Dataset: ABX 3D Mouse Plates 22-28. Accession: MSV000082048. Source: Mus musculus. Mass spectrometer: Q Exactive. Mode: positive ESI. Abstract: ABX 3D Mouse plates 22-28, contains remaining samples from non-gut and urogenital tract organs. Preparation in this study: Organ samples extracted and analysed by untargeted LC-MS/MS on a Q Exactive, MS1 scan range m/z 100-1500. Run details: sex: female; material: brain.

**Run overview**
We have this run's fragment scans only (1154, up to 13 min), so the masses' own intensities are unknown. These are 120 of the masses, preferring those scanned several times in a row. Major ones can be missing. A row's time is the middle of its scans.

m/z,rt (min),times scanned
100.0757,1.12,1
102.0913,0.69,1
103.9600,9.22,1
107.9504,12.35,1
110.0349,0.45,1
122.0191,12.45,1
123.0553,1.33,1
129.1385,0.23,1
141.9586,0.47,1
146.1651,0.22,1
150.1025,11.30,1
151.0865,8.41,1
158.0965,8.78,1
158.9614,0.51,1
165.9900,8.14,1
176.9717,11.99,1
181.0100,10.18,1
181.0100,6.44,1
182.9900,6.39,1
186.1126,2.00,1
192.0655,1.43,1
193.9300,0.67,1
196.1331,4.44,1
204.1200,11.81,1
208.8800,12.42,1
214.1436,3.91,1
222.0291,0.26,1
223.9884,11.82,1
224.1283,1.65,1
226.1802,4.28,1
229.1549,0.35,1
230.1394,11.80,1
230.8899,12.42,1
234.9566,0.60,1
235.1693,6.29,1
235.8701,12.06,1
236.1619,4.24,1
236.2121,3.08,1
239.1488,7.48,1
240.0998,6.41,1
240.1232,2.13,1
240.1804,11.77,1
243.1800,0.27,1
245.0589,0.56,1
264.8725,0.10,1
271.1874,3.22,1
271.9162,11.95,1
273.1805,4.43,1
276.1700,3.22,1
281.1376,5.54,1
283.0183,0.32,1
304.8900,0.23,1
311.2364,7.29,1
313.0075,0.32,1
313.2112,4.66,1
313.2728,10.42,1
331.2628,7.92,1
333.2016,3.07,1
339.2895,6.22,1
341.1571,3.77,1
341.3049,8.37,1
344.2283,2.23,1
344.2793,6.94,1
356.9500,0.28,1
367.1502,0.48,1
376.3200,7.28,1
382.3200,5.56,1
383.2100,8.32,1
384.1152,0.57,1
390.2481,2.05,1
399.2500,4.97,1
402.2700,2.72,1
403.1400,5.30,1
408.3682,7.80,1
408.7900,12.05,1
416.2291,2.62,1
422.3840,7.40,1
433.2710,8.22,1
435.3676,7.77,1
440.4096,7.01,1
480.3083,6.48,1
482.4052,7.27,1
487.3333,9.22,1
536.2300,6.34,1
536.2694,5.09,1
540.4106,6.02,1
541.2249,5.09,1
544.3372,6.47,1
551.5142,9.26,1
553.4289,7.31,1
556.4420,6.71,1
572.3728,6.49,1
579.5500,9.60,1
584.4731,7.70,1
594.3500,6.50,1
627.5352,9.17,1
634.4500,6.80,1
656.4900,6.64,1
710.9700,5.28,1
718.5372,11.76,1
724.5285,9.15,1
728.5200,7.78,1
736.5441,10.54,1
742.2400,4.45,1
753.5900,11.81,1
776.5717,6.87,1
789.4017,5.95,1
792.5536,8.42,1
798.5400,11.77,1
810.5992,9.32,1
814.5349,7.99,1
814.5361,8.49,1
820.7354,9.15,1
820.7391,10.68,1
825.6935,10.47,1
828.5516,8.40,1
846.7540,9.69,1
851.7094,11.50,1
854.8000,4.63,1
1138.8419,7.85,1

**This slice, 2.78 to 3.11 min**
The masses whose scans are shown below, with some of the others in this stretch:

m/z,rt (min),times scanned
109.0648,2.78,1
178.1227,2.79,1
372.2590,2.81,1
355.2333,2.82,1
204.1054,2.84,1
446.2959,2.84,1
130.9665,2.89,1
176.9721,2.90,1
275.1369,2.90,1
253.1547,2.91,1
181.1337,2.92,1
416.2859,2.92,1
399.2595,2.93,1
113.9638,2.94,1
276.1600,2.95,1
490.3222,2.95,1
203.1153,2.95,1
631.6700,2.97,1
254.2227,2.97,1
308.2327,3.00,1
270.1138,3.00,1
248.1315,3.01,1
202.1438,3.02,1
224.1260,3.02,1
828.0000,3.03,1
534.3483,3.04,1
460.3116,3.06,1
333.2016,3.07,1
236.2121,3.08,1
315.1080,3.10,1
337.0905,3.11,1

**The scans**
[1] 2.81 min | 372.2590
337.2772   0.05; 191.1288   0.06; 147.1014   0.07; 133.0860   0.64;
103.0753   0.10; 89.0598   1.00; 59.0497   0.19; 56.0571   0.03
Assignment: Assigned ions: 133.0860 C6H13O3+, 89.0598 C4H9O2+, 59.0497 C3H7O+. C16H38NO8+; most likely C16H34O8 as [M+NH4]+. No structure assigned. Class: Organooxygen compounds.
Possible structures for C16H34O8 [M+NH4]+ (probability):
  COCCOCCOCCOCCOCCOCCOCCOC: 8%
  CC(O)COC(C)COCCOCCOCCOCCOCCO (in silico): 6%
  OCCCOCCOCCOCCOCCOCCOCCCO: 4%
  something else: 82%

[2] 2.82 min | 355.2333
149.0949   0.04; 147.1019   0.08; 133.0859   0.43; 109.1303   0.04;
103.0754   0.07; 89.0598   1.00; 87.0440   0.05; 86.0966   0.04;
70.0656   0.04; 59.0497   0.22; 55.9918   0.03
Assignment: Appears at about the same time as scan 1, and the two masses fit one molecule, C16H34O8, as [M+NH4]+ there and [M+H]+ here. That would make the ion C16H35O8+.
Possible structures for C16H34O8 [M+H]+ (probability):
  COCCOCCOCCOCCOCCOCCOCCOC: 23%
  COCCOCCOCCOCCOCCOCCOCCCO: 5%
  something else: 72%

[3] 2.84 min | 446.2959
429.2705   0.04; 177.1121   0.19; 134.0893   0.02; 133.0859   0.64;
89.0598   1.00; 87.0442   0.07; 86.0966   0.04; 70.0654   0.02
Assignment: Fragments: 177.1121 C8H17O4+, 133.0859 C6H13O3+, 89.0598 C4H9O2+. C19H44NO10+; most likely C19H40O10 as [M+NH4]+. No structure assigned. Class: Organooxygen compounds.

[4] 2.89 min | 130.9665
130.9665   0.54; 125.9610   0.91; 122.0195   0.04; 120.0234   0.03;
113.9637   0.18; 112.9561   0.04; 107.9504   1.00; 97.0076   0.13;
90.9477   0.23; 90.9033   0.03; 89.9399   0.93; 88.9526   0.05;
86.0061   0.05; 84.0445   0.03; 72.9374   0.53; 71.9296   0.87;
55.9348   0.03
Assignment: Likely inorganic or metal-containing ion.

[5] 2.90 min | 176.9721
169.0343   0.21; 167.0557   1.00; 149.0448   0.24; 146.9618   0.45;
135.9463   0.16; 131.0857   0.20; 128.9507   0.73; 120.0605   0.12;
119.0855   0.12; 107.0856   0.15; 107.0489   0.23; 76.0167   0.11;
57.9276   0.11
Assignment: Likely inorganic or metal-containing ion. A better scan would help confirm this.

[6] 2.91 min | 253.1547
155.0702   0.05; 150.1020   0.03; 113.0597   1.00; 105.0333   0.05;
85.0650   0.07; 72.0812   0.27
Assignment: Assigned ions: 113.0597 C6H9O2+, 72.0812 C4H10N+. Tentative composition C13H21N2O3+.

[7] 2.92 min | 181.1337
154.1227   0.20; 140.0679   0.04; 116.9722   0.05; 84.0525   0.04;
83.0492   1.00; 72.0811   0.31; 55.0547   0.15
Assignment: Fragments: 154.1227 C9H16NO+, 83.0492 C5H7O+, 72.0811 C4H10N+, 55.0547 C4H7+. C10H17N2O+; most likely C10H16N2O as [M+H]+. No structure assigned.

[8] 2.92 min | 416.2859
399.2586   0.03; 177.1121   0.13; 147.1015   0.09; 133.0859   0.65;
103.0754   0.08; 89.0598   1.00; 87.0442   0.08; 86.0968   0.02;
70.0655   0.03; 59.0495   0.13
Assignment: Fragments: 133.0859 C6H13O3+, 89.0598 C4H9O2+. C18H42NO9+; most likely C18H38O9 as [M+NH4]+. No structure assigned. Class: Organooxygen compounds.
Possible structures for C18H38O9 [M+NH4]+ (probability):
  CC(O)COC(C)COCCOCCOCCOCCOCCOCCO (in silico): 13%
  COCCOCCOCCOCCOCCOCCOCCOCCCO: 5%
  COCCOCCOCCOCCOCCOCCOCCOCCOC: 5%
  CC(CO)OCC(C)OCCOCCOCCOCCOCCOCCO (in silico): 3%
  something else: 74%

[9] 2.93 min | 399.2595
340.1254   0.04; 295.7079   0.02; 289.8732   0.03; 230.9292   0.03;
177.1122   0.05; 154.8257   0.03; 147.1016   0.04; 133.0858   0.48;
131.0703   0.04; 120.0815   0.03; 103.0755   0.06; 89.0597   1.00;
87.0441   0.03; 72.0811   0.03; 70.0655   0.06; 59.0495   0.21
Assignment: Elutes with scan 8, and the two masses fit one molecule, C18H38O9, as [M+NH4]+ there and [M+H]+ here. That would make the ion C18H39O9+.

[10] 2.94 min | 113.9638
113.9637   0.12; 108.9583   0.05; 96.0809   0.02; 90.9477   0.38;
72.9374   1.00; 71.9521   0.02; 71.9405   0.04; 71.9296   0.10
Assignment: Likely inorganic or metal-containing ion.

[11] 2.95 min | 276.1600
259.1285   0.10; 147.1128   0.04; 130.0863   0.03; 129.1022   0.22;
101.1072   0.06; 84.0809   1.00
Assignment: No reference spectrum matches. Candidate ion formulas, none certain: C16H22NO3+ 0.12. By mass alone: 129.1022 C6H13N2O+, 101.1072 C5H13N2+, 84.0809 C5H10N+.

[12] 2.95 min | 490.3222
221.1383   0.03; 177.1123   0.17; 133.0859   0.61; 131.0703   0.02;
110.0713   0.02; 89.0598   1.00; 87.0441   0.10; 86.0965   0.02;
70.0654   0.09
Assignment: Assigned ions: 177.1123 C8H17O4+, 133.0859 C6H13O3+, 89.0598 C4H9O2+. C21H48NO11+; most likely C21H44O11 as [M+NH4]+. No structure assigned.

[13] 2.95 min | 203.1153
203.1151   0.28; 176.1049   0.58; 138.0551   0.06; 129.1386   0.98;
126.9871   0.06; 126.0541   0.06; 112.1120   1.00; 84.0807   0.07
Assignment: Elutes with scan 7, and the two masses fit one molecule, C10H16N2O, as [M+H]+ there and [M+Na]+ here. So this ion is probably C10H16N2NaO+.

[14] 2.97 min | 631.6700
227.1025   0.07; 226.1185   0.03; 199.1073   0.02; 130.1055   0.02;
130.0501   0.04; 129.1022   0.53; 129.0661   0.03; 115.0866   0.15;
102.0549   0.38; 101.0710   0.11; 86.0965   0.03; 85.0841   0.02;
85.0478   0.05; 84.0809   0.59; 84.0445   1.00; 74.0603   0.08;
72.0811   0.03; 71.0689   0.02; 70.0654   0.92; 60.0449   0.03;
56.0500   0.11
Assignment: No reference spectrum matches. No confident formula. By mass alone: 129.1022 C6H13N2O+, 102.0549 C4H8NO2+, 84.0809 C5H10N+, 84.0445 C4H6NO+, 70.0654 C4H8N+.

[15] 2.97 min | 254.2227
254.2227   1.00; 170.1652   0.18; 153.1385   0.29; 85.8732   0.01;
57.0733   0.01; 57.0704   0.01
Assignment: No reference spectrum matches. Candidate ion formulas, none certain: C14H28N3O+ 0.69. Under C14H28N3O+: peaks explained: 170.1652 C9H20N3+, 153.1385 C9H17N2+, 57.0704 C4H9+.

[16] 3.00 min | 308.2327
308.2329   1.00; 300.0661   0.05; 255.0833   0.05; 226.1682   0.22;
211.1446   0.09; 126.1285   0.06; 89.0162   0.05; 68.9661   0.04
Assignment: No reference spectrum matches. Candidate ion formulas, none certain: C17H30N3O2+ 0.13.

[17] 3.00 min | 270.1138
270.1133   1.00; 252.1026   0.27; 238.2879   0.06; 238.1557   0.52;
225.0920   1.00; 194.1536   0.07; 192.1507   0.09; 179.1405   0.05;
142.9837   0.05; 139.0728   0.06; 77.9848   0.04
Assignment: C11H21NNaO3S+; most likely C11H21NO3S as [M+Na]+. No structure assigned. Class: Carboxylic acids and derivatives. Another ion of the same compound would help confirm this.

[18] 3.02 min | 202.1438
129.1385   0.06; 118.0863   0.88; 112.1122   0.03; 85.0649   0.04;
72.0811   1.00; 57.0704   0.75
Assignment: Fragment formulas: 118.0863 C5H12NO2+, 72.0811 C4H10N+. C10H20NO3+; most likely C10H19NO3 as [M+H]+. No structure assigned. Class: Carboxylic acids and derivatives.
Possible structures for C10H19NO3 [M+H]+ (probability):
  3-methyl-2-(2-methylbutanoylamino)butanoic acid, CCC(C)C(=O)NC(C(=O)O)C(C)C (in silico): 7%
  CC(C)CC(=O)NC(C(=O)O)C(C)C: 4%
  something else: 89%

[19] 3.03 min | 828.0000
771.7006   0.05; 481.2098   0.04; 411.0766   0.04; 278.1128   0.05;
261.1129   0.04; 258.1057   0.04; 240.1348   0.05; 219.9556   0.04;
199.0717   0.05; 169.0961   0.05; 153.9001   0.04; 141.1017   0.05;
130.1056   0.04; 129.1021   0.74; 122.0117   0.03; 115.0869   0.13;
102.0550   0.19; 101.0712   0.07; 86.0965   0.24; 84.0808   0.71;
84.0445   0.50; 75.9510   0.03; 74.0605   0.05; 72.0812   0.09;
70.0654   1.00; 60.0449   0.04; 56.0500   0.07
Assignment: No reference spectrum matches. No confident formula. By mass alone: 129.1021 C6H13N2O+, 86.0965 C5H12N+, 84.0808 C5H10N+, 84.0445 C4H6NO+, 70.0654 C4H8N+.

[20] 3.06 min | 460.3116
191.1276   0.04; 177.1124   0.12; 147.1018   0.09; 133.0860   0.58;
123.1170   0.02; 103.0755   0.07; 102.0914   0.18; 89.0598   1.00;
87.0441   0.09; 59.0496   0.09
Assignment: Assigned ions: 133.0860 C6H13O3+, 89.0598 C4H9O2+. C20H46NO10+; most likely C20H42O10 as [M+NH4]+. No structure assigned.
Possible structures for C20H42O10 [M+NH4]+ (probability):
  CC(O)COC(C)COCCOCCOCCOCCOCCOCCOCCO (in silico): 9%
  CC(CO)OCC(C)OCCOCCOCCOCCOCCOCCOCCO (in silico): 6%
  something else: 85%

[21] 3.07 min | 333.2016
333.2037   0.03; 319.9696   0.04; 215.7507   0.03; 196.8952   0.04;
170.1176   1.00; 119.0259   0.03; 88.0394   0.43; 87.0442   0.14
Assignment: Assigned ions: 170.1176 C9H16NO2+, 88.0394 C3H6NO2+, 87.0442 C4H7O2+. Tentative composition C15H29N2O6+.

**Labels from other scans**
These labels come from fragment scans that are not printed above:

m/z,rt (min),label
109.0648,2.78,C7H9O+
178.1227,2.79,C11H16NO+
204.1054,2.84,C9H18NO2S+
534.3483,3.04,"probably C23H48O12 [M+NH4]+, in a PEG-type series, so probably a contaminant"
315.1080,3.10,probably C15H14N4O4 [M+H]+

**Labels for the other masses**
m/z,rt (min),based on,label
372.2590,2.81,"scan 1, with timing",probably [M+NH4]+ of the molecule that gives 355.2333 (C16H34O8)
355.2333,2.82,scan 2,probably C16H34O8 [M+H]+
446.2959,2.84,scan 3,"probably C19H40O10 [M+NH4]+, in a PEG-type series, so probably a contaminant"
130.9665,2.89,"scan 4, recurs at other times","probably an inorganic or metal-containing ion (perhaps background, or a peak's tail)"
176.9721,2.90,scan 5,probably an inorganic or metal-containing ion
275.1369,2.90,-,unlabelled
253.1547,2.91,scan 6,tentatively C13H21N2O3+
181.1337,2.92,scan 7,probably C10H16N2O [M+H]+
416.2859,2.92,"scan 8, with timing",probably [M+NH4]+ of the molecule that gives 399.2595 (C18H38O9)
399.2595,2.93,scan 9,probably C18H38O9 [M+H]+
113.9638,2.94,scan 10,probably an inorganic or metal-containing ion
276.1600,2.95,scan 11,unlabelled
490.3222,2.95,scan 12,"probably C21H44O11 [M+NH4]+, in a PEG-type series, so probably a contaminant"
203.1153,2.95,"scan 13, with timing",probably [M+Na]+ of the molecule that gives 181.1337 (C10H16N2O)
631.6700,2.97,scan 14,unlabelled
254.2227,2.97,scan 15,unlabelled
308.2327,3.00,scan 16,unlabelled
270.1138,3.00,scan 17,probably C11H21NO3S [M+Na]+
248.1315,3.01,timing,probably [M+H]+ of the molecule that gives 270.1138 (C11H21NO3S)
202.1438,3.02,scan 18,probably C10H19NO3 [M+H]+
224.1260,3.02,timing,probably [M+Na]+ of the molecule that gives 202.1438 (C10H19NO3)
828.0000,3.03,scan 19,unlabelled
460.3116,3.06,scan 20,"probably C20H42O10 [M+NH4]+, in a PEG-type series, so probably a contaminant"
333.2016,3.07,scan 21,tentatively C15H29N2O6+
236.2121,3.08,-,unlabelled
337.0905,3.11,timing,probably [M+Na]+ of the molecule that gives 315.1080 (C15H14N4O4)

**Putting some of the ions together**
- At 2.82 min, 2 masses probably come from one molecule, C16H34O8: 355.2333 [M+H]+ and 372.2590 [M+NH4]+.
- At 2.92 min, 2 masses probably come from one molecule, C10H16N2O: 181.1337 [M+H]+ and 203.1153 [M+Na]+.
- At 2.93 min, 2 masses probably come from one molecule, C18H38O9: 399.2595 [M+H]+ and 416.2859 [M+NH4]+.
- At 3.00 min, 2 masses probably come from one molecule, C11H21NO3S: 270.1138 [M+Na]+ and 248.1315 [M+H]+.
- At 3.02 min, 2 masses probably come from one molecule, C10H19NO3: 202.1438 [M+H]+ and 224.1260 [M+Na]+.
- At 3.10 min, 2 masses probably come from one molecule, C15H14N4O4: 315.1080 [M+H]+ and 337.0905 [M+Na]+.